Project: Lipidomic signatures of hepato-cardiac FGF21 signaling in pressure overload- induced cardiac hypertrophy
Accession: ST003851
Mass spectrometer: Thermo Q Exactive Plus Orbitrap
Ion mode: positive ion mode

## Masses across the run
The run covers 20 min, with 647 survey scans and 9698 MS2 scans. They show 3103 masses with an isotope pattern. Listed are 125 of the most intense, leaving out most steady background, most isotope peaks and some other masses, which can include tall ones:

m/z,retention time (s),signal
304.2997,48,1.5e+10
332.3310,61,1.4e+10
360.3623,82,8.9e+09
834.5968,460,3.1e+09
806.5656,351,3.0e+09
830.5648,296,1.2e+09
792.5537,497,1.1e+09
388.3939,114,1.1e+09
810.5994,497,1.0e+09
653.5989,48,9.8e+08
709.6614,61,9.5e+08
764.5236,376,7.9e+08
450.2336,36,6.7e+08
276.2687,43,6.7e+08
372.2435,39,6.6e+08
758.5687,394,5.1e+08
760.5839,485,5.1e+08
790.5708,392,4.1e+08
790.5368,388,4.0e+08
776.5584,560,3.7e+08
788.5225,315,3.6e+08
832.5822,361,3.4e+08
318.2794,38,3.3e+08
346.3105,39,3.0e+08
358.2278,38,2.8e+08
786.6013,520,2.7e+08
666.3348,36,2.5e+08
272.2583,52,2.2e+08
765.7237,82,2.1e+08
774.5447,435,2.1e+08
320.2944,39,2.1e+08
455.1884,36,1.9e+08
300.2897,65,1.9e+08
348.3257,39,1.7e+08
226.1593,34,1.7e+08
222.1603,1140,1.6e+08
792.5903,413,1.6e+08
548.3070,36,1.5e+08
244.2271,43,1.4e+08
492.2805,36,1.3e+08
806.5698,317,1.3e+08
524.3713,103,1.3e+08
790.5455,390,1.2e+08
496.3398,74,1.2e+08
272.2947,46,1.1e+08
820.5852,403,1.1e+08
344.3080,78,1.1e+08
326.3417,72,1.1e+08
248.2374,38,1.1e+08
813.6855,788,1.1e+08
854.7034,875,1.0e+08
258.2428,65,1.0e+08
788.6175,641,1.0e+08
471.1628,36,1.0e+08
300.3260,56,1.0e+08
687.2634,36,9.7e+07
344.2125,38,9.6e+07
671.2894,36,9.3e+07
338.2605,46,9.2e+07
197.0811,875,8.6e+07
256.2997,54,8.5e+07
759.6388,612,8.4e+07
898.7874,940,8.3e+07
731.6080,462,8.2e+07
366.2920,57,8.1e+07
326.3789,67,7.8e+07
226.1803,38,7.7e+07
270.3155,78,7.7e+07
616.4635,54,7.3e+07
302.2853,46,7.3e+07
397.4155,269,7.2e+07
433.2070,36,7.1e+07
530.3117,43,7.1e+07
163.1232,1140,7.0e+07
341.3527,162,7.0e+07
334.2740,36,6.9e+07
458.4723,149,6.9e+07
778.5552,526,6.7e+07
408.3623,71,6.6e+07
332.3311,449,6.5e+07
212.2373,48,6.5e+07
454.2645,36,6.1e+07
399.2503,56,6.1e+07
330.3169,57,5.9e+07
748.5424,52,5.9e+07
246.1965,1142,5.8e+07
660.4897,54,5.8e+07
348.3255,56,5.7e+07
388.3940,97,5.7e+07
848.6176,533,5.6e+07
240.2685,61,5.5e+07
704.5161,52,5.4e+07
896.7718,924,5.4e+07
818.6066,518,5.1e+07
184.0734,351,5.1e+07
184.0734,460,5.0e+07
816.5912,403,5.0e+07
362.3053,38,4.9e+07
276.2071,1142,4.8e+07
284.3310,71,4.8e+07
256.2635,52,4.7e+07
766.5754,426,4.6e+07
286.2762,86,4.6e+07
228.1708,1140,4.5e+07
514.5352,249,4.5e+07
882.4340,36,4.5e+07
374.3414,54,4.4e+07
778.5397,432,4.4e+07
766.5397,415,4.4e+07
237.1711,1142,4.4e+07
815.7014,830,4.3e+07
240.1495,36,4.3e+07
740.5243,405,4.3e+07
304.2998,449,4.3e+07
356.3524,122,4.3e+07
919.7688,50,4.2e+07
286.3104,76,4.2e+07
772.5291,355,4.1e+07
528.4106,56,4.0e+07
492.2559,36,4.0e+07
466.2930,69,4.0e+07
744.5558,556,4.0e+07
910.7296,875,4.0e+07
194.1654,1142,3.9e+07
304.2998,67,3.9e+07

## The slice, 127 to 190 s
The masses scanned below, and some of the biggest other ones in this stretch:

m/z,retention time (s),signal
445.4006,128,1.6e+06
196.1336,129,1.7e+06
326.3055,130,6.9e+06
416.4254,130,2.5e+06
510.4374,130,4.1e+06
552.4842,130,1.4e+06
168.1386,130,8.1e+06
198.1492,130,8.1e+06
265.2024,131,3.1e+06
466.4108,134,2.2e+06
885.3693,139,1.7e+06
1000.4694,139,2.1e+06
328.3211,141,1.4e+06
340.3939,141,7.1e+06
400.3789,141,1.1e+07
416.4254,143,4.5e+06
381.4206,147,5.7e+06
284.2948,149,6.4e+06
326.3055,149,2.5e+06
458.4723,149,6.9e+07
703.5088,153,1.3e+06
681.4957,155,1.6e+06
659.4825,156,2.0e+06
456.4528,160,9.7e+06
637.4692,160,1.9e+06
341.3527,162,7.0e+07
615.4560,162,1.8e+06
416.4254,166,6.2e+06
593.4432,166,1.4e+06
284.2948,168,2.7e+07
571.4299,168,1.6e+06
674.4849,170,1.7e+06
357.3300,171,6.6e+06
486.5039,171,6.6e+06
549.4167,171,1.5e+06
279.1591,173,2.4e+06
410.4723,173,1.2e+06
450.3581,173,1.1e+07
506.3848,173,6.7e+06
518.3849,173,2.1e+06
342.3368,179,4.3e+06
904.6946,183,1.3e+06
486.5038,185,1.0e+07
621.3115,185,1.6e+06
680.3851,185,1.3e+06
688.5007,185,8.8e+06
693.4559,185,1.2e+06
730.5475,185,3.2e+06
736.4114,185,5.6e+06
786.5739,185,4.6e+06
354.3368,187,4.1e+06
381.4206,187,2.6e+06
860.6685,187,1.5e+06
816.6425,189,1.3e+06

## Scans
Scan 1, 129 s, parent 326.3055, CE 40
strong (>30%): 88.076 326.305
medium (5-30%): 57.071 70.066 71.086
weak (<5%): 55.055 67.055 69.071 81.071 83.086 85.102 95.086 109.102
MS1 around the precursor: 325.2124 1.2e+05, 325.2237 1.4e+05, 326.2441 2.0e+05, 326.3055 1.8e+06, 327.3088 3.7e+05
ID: Level 3: related to the [M+H]+ ion of Palmitoylethanolamide, CCCCCCCCCCCCCCCC(=O)NCCO, with +C2H2 (+26.0157 Da). That gives C20H39NO2 ([M+H]+). Likely change: C2H2 more (two carbons and a double bond).
Peak formulas, by exact mass:
55.055 = C4H7+
57.071 = C4H9+
67.055 = C5H7+
69.071 = C5H9+
70.066 = C4H8N+
71.086 = C5H11+
81.071 = C6H9+
83.086 = C6H11+
85.102 = C6H13+
88.076 = C4H10NO+
95.086 = C7H11+
109.102 = C8H13+
326.305 = precursor

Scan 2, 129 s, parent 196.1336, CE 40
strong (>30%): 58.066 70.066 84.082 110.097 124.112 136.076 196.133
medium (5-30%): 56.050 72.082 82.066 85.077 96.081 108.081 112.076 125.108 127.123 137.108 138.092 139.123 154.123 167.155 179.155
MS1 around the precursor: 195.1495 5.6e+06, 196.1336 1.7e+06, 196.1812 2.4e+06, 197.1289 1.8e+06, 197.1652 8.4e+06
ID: Ion formula C11H18NO2+; adduct and structure open.
Peak formulas, by exact mass:
56.050 = C3H6N+
58.066 = C3H8N+
70.066 = C4H8N+
72.082 = C4H10N+
82.066 = C5H8N+
84.082 = C5H10N+
96.081 = C6H10N+
108.081 = C7H10N+ (loss of C4H8O2)
110.097 = C7H12N+ (loss of C4H6O2)
112.076 = C6H10NO+ (loss of C5H8O)
124.112 = C8H14N+ (loss of C3H4O2)
136.076 = C8H10NO+ (loss of C3H8O)
138.092 = C8H12NO+ (loss of C3H6O)
154.123 = C9H16NO+ (loss of C2H2O)
196.133 = precursor

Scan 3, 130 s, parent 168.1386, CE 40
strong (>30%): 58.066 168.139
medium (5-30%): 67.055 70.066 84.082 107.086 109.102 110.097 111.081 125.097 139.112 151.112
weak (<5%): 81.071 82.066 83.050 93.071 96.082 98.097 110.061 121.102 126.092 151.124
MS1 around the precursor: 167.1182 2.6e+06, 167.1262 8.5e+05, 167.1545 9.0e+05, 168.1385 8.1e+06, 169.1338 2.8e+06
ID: Ion formula C10H18NO+; adduct and structure open.
Peak formulas, by exact mass:
58.066 = C3H8N+
67.055 = C5H7+
70.066 = C4H8N+ (loss of C6H10O)
81.071 = C6H9+ (loss of C4H9NO)
83.050 = C5H7O+ (loss of C5H11N)
84.082 = C5H10N+ (loss of C5H8O)
93.071 = C7H9+ (loss of C3H9NO)
98.097 = C6H12N+ (loss of C4H6O)
107.086 = C8H11+ (loss of C2H7NO)
109.102 = C8H13+ (loss of C2H5NO)
110.097 = C7H12N+ (loss of C3H6O)
111.081 = C7H11O+ (loss of C3H7N)
125.097 = C8H13O+ (loss of C2H5N)
126.092 = C7H12NO+ (loss of C3H6)
139.112 = C9H15O+ (loss of CH3N)
151.112 = C10H15O+ (loss of NH3)
168.139 = precursor

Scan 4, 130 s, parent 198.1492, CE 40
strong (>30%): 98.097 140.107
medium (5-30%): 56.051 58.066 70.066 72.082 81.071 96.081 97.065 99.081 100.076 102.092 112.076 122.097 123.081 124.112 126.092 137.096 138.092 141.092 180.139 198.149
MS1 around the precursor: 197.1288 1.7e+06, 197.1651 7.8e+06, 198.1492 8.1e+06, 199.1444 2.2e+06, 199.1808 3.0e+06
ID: Ion formula C11H20NO2+; adduct and structure open.
Peak formulas, by exact mass:
56.051 = C3H6N+
58.066 = C3H8N+
70.066 = C4H8N+
72.082 = C4H10N+
81.071 = C6H9+
96.081 = C6H10N+
97.065 = C6H9O+
98.097 = C6H12N+
99.081 = C6H11O+ (loss of C5H9NO)
100.076 = C5H10NO+ (loss of C6H10O)
102.092 = C5H12NO+ (loss of C6H8O)
112.076 = C6H10NO+ (loss of C5H10O)
123.081 = C8H11O+ (loss of C3H9NO)
124.112 = C8H14N+ (loss of C3H6O2)
126.092 = C7H12NO+ (loss of C4H8O)
137.096 = C9H13O+ (loss of C2H7NO)
138.092 = C8H12NO+ (loss of C3H8O)
140.107 = C8H14NO+ (loss of C3H6O)
141.092 = C8H13O2+ (loss of C3H7N)
180.139 = C11H18NO+ (loss of H2O)
198.149 = precursor

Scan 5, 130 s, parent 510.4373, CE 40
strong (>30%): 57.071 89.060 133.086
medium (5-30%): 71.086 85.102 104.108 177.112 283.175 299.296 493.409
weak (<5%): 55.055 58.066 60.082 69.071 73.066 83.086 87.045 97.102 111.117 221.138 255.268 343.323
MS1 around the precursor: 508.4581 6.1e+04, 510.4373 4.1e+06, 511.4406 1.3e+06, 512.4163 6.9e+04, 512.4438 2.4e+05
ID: [M+NH4]+ of C27H56O7; a weak lead is CCCCCCCCCCCCCCCOCCOCCOCCOCCOCCOCCO or something close to it.
Peak formulas, by exact mass:
57.071 = C4H9+
69.071 = C5H9+
71.086 = C5H11+
73.066 = C4H9O+
85.102 = C6H13+
97.102 = C7H13+
283.175 = C12H27O7+

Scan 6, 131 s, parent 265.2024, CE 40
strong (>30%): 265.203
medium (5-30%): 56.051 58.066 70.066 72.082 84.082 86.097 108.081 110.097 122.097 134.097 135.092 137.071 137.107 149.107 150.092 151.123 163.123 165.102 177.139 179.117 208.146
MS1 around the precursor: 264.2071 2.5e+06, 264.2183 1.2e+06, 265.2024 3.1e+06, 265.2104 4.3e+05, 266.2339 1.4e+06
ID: Formula C14H24N4O ([M+H]+), rings plus double bonds: 5. No structure assigned.
Peak formulas, by exact mass:
56.051 = C3H6N+
58.066 = C3H8N+
70.066 = C4H8N+
72.082 = C4H10N+
84.082 = C5H10N+
86.097 = C5H12N+
108.081 = C7H10N+
110.097 = C7H12N+
137.071 = C7H9N2O+
137.107 = C8H13N2+
150.092 = C9H12NO+
151.123 = C9H15N2+
165.102 = C9H13N2O+
177.139 = C11H17N2+ (loss of C3H8N2O)
208.146 = C11H18N3O+ (loss of C3H7N)
265.203 = precursor

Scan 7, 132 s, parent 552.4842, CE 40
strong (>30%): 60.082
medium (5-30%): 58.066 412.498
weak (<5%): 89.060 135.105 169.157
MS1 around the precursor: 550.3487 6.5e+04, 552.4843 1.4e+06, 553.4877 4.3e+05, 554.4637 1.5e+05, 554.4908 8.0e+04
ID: Fragments with one fitting formula: 60.082 C3H10N+, 58.066 C3H8N+.

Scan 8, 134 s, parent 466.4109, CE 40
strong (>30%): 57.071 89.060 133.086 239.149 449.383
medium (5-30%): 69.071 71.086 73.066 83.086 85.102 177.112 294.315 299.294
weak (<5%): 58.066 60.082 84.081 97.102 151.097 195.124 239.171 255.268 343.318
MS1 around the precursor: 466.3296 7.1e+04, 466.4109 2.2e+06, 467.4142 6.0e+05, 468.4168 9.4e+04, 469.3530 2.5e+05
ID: [M+NH4]+ of C25H52O6; a weak lead is CCCCCCCCCCCCCCCOCCOCCOCCOCCOCCO or something close to it. Class: Organooxygen compounds.
Peak formulas, by exact mass:
57.071 = C4H9+
69.071 = C5H9+
71.086 = C5H11+
73.066 = C4H9O+
83.086 = C6H11+
85.102 = C6H13+
97.102 = C7H13+
151.097 = C6H15O4+
239.149 = C10H23O6+

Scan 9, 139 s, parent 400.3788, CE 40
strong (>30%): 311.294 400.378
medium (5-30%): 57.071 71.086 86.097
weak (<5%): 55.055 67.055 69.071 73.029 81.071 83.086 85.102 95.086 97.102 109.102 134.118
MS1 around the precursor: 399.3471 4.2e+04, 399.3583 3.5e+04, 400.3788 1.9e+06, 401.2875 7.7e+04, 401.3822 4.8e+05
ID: Likely formula C24H50NO3 ([M]+, ion C24H50NO3+).

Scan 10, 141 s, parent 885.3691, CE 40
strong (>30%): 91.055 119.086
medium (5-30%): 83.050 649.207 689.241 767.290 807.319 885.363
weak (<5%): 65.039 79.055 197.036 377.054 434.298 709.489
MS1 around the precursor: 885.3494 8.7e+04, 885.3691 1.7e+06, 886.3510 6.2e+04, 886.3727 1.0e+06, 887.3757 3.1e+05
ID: Fragments with one fitting formula: 119.086 C9H11+, 91.055 C7H7+, 83.050 C5H7O+. Often a marker: 91.055 (benzyl or tropylium); isomers are possible.

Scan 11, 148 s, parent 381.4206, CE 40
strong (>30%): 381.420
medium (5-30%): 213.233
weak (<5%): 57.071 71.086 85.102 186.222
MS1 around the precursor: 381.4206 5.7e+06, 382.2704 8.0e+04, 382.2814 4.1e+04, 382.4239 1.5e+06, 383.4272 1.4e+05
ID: Likely formula C25H52N2 ([M+H]+, ion C25H53N2+). Class: Organonitrogen compounds.
Peak formulas, by exact mass:
57.071 = C4H9+
71.086 = C5H11+
85.102 = C6H13+
186.222 = C12H28N+
213.233 = C13H29N2+
381.420 = precursor

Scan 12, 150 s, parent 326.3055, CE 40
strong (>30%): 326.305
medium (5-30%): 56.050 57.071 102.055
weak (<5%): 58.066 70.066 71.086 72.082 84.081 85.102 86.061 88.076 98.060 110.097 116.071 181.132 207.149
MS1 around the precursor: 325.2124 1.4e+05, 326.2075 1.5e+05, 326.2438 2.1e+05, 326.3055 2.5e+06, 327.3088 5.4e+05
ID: Likely formula C20H39NO2 ([M+H]+, ion C20H40NO2+).
Peak formulas, by exact mass:
56.050 = C3H6N+
57.071 = C4H9+
58.066 = C3H8N+
70.066 = C4H8N+
71.086 = C5H11+
85.102 = C6H13+
86.061 = C4H8NO+
88.076 = C4H10NO+
98.060 = C5H8NO+
102.055 = C4H8NO2+
116.071 = C5H10NO2+
326.305 = precursor
Possible structures for C20H39NO2 [M+H]+ (probability):
1-(hexadecylamino)cyclopropane-1-carboxylic acid, CCCCCCCCCCCCCCCCNC1(C(=O)O)CC1 0.16
something else 0.84

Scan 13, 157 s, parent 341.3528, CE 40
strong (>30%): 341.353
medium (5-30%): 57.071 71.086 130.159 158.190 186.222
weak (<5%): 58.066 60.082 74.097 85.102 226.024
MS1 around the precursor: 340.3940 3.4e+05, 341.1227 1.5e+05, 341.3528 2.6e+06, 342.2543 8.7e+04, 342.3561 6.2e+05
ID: [M+H]+ of C21H44N2O; a weak lead is 1-dodecyl-3-octylurea, CCCCCCCCCCCCNC(=O)NCCCCCCCC or something close to it. Class: Organic carbonic acids and derivatives.
Peak formulas, by exact mass:
57.071 = C4H9+
58.066 = C3H8N+
71.086 = C5H11+
85.102 = C6H13+
130.159 = C8H20N+
158.190 = C10H24N+
186.222 = C12H28N+
341.353 = precursor

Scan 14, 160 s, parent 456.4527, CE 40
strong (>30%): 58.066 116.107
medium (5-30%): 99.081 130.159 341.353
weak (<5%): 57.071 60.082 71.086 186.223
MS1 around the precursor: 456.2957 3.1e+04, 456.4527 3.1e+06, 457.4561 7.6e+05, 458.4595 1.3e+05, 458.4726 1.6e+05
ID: Formula candidates: C27H58N3O2+ 0.39. Fragments with one fitting formula: 130.159 C8H20N+, 99.081 C6H11O+, 58.066 C3H8N+.

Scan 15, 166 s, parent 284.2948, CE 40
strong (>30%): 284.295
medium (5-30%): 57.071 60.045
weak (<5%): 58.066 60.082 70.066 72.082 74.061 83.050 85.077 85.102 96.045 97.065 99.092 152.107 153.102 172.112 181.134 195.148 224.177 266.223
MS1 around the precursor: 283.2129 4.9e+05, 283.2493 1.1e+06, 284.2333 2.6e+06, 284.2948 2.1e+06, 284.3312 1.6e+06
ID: Likely formula C18H37NO ([M+H]+, ion C18H38NO+).
Peak formulas, by exact mass:
57.071 = C4H9+
60.045 = C2H6NO+
60.082 = C3H10N+
72.082 = C4H10N+
85.102 = C6H13+
284.295 = precursor
Possible structures for C18H37NO [M+H]+ (probability):
N-hexadecylacetamide, CCCCCCCCCCCCCCCCNC(C)=O 0.46
something else 0.54

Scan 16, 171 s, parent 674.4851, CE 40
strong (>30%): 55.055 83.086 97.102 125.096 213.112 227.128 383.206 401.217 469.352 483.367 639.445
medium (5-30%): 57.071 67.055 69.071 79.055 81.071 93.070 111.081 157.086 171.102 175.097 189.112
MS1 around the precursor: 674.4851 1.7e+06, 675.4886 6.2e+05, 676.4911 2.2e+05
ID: Ion formula probably C36H68NO10+.
Peak formulas, by exact mass:
55.055 = C4H7+
57.071 = C4H9+
67.055 = C5H7+
69.071 = C5H9+
79.055 = C6H7+
81.071 = C6H9+
83.086 = C6H11+
93.070 = C7H9+
97.102 = C7H13+
111.081 = C7H11O+
125.096 = C8H13O+
157.086 = C8H13O3+
171.102 = C9H15O3+
175.097 = C8H15O4+
189.112 = C9H17O4+
213.112 = C11H17O4+
401.217 = C20H33O8+

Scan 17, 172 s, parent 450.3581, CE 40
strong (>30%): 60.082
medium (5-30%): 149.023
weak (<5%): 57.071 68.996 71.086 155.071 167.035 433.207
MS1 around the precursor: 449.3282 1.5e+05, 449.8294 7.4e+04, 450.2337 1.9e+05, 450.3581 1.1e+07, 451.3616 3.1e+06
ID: Ion formula C27H48NO4+; adduct and structure open.
Peak formulas, by exact mass:
60.082 = C3H10N+
149.023 = C8H5O3+

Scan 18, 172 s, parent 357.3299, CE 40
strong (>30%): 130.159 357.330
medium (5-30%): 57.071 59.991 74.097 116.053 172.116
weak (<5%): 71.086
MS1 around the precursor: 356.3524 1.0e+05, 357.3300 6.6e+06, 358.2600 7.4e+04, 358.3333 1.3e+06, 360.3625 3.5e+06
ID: Likely formula C21H44N2S ([M+H]+, ion C21H45N2S+). Class: Thioureas.
Peak formulas, by exact mass:
57.071 = C4H9+
59.991 = CH2NS+
74.097 = C4H12N+
116.053 = C5H10NS+
130.159 = C8H20N+
172.116 = C9H18NS+
357.330 = precursor
Possible structures for C21H44N2S [M+H]+ (probability):
CCCCCCCCCCCCNC(=S)N(CCCC)CCCC (in silico) 0.22
something else 0.78

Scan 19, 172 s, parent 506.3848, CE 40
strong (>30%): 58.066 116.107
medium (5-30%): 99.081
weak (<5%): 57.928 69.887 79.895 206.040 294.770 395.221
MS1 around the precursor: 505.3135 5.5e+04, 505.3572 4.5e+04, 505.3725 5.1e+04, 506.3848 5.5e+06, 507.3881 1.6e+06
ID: Ion formula probably C30H52NO5+.
Peak formulas, by exact mass:
99.081 = C6H11O+

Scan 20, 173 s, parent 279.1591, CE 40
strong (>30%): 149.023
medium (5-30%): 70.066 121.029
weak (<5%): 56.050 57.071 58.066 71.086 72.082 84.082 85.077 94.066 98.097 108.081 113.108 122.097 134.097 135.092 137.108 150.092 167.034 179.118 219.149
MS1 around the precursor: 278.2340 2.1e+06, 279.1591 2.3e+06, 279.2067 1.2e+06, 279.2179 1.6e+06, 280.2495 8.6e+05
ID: Likely formula C16H22O4 ([M+H]+, ion C16H23O4+). The spectrum may be mixed.
Peak formulas, by exact mass:
57.071 = C4H9+
71.086 = C5H11+
121.029 = C7H5O2+
149.023 = C8H5O3+
167.034 = C8H7O4+
Possible structures for C16H22O4 [M+H]+ (probability):
Octyl hydrogen phthalate, CCCCCCCCOC(=O)c1ccccc1C(=O)O 0.25
Diisobutyl phthalate, CC(C)COC(=O)c1ccccc1C(=O)OCC(C)C 0.12
Dibutyl phthalate, CCCCOC(=O)c1ccccc1C(=O)OCCCC 0.10
2-O-pentyl 1-O-propyl benzene-1,2-dicarboxylate, CCCCCOC(=O)c1ccccc1C(=O)OCCC (in silico) 0.03
something else 0.50

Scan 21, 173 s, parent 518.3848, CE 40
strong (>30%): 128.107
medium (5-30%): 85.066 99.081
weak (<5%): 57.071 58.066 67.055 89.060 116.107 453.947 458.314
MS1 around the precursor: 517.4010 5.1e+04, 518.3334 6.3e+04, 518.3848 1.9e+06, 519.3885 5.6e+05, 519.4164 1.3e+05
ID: Ion formula probably C31H52NO5+.
Peak formulas, by exact mass:
85.066 = C5H9O+
99.081 = C6H11O+
128.107 = C7H14NO+

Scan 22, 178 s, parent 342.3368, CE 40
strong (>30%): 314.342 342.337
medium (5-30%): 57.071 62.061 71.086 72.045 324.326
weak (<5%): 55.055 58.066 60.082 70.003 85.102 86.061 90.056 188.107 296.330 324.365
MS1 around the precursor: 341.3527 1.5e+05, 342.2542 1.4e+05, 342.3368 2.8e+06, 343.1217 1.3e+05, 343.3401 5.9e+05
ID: Likely formula C21H43NO2 ([M+H]+, ion C21H44NO2+).

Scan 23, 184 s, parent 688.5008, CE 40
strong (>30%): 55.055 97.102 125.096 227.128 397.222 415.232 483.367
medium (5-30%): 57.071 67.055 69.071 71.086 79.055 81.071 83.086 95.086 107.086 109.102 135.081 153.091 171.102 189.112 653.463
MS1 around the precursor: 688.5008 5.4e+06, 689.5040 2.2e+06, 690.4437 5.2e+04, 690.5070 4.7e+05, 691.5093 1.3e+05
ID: Ion formula C37H70NO10+; adduct and structure open. Class: Glycerolipids.
Peak formulas, by exact mass:
55.055 = C4H7+
57.071 = C4H9+
67.055 = C5H7+
69.071 = C5H9+
71.086 = C5H11+
79.055 = C6H7+
81.071 = C6H9+
83.086 = C6H11+
95.086 = C7H11+
97.102 = C7H13+
107.086 = C8H11+
109.102 = C8H13+
125.096 = C8H13O+
153.091 = C9H13O2+
171.102 = C9H15O3+
189.112 = C9H17O4+
653.463 = C37H65O9+ (loss of H2O + NH3)

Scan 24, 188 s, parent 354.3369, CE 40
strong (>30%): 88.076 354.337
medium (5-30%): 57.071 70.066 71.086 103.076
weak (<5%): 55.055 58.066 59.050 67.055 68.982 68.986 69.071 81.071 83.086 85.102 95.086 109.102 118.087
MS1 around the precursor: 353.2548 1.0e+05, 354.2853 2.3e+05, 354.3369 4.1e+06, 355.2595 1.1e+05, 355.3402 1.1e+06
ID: Likely formula C22H43NO2 ([M+H]+, ion C22H44NO2+).
Peak formulas, by exact mass:
57.071 = C4H9+
70.066 = C4H8N+
71.086 = C5H11+
88.076 = C4H10NO+
103.076 = C5H11O2+
354.337 = precursor
Possible structures for C22H43NO2 [M+H]+ (probability):
1-morpholin-4-yloctadecan-1-one, CCCCCCCCCCCCCCCCCC(=O)N1CCOCC1 0.27
something else 0.73

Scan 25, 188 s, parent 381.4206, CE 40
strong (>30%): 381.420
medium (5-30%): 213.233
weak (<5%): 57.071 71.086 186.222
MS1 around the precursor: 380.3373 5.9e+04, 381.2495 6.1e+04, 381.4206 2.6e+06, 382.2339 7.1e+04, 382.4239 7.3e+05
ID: Likely formula C25H52N2 ([M+H]+, ion C25H53N2+).
Peak formulas, by exact mass:
57.071 = C4H9+
71.086 = C5H11+
186.222 = C12H28N+
213.233 = C13H29N2+
381.420 = precursor

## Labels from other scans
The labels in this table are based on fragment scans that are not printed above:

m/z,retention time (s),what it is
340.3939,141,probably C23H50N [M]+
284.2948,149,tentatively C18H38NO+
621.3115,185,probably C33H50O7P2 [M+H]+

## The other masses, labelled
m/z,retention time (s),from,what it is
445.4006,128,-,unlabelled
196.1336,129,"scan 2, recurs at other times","C11H18NO2+ (perhaps background, or a peak's tail)"
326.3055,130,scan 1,probably C20H39NO2 [M+H]+
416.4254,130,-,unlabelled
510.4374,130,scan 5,"tentatively CCCCCCCCCCCCCCCOCCOCCOCCOCCOCCOCCO or an isomer, C27H56O7 [M+NH4]+, usually a lab contaminant"
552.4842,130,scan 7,unlabelled
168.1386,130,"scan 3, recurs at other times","C10H18NO+ (perhaps background, or a peak's tail)"
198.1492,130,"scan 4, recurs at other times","C11H20NO2+ (perhaps background, or a peak's tail)"
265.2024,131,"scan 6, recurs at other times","probably C14H24N4O [M+H]+ (perhaps background, or a peak's tail)"
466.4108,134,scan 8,"tentatively CCCCCCCCCCCCCCCOCCOCCOCCOCCOCCO or an isomer, C25H52O6 [M+NH4]+, usually a lab contaminant"
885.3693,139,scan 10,unlabelled
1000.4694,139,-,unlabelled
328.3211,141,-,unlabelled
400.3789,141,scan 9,"probably C24H50NO3 [M]+, in a PEG-type series, so probably a contaminant"
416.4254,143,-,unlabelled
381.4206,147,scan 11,probably C25H52N2 [M+H]+
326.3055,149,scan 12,probably C20H39NO2 [M+H]+
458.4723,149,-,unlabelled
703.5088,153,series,"probably a PEG-type polymer or detergent, in a series with steps of C2H4O"
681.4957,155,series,"probably a PEG-type polymer or detergent, in a series with steps of C2H4O"
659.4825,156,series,"probably a PEG-type polymer or detergent, in a series with steps of C2H4O"
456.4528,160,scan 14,unlabelled
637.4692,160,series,"probably a PEG-type polymer or detergent, in a series with steps of C2H4O"
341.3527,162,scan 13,"tentatively 1-dodecyl-3-octylurea or an isomer, C21H44N2O [M+H]+, usually a lab contaminant"
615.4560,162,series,"probably a PEG-type polymer or detergent, in a series with steps of C2H4O"
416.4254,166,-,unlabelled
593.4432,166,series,"probably a PEG-type polymer or detergent, in a series with steps of C2H4O"
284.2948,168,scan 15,probably C18H37NO [M+H]+
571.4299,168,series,"probably a PEG-type polymer or detergent, in a series with steps of C2H4O"
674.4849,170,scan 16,tentatively C36H68NO10+
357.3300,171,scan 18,probably C21H44N2S [M+H]+
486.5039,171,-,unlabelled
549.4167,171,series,"probably a PEG-type polymer or detergent, in a series with steps of C2H4O"
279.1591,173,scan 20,probably C16H22O4 [M+H]+ (the spectrum may be mixed)
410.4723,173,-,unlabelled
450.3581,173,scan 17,C27H48NO4+
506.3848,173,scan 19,tentatively C30H52NO5+
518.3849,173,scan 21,tentatively C31H52NO5+
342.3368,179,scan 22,probably C21H43NO2 [M+H]+
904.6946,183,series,"probably a PEG-type polymer or detergent, in a series with steps of C2H4O"
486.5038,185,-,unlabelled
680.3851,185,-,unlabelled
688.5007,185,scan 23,C37H70NO10+
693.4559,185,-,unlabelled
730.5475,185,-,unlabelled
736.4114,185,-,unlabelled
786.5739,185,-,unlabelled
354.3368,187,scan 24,probably C22H43NO2 [M+H]+
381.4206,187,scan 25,probably C25H52N2 [M+H]+
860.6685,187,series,"probably a PEG-type polymer or detergent, in a series with steps of C2H4O"
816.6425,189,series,"probably a PEG-type polymer or detergent, in a series with steps of C2H4O"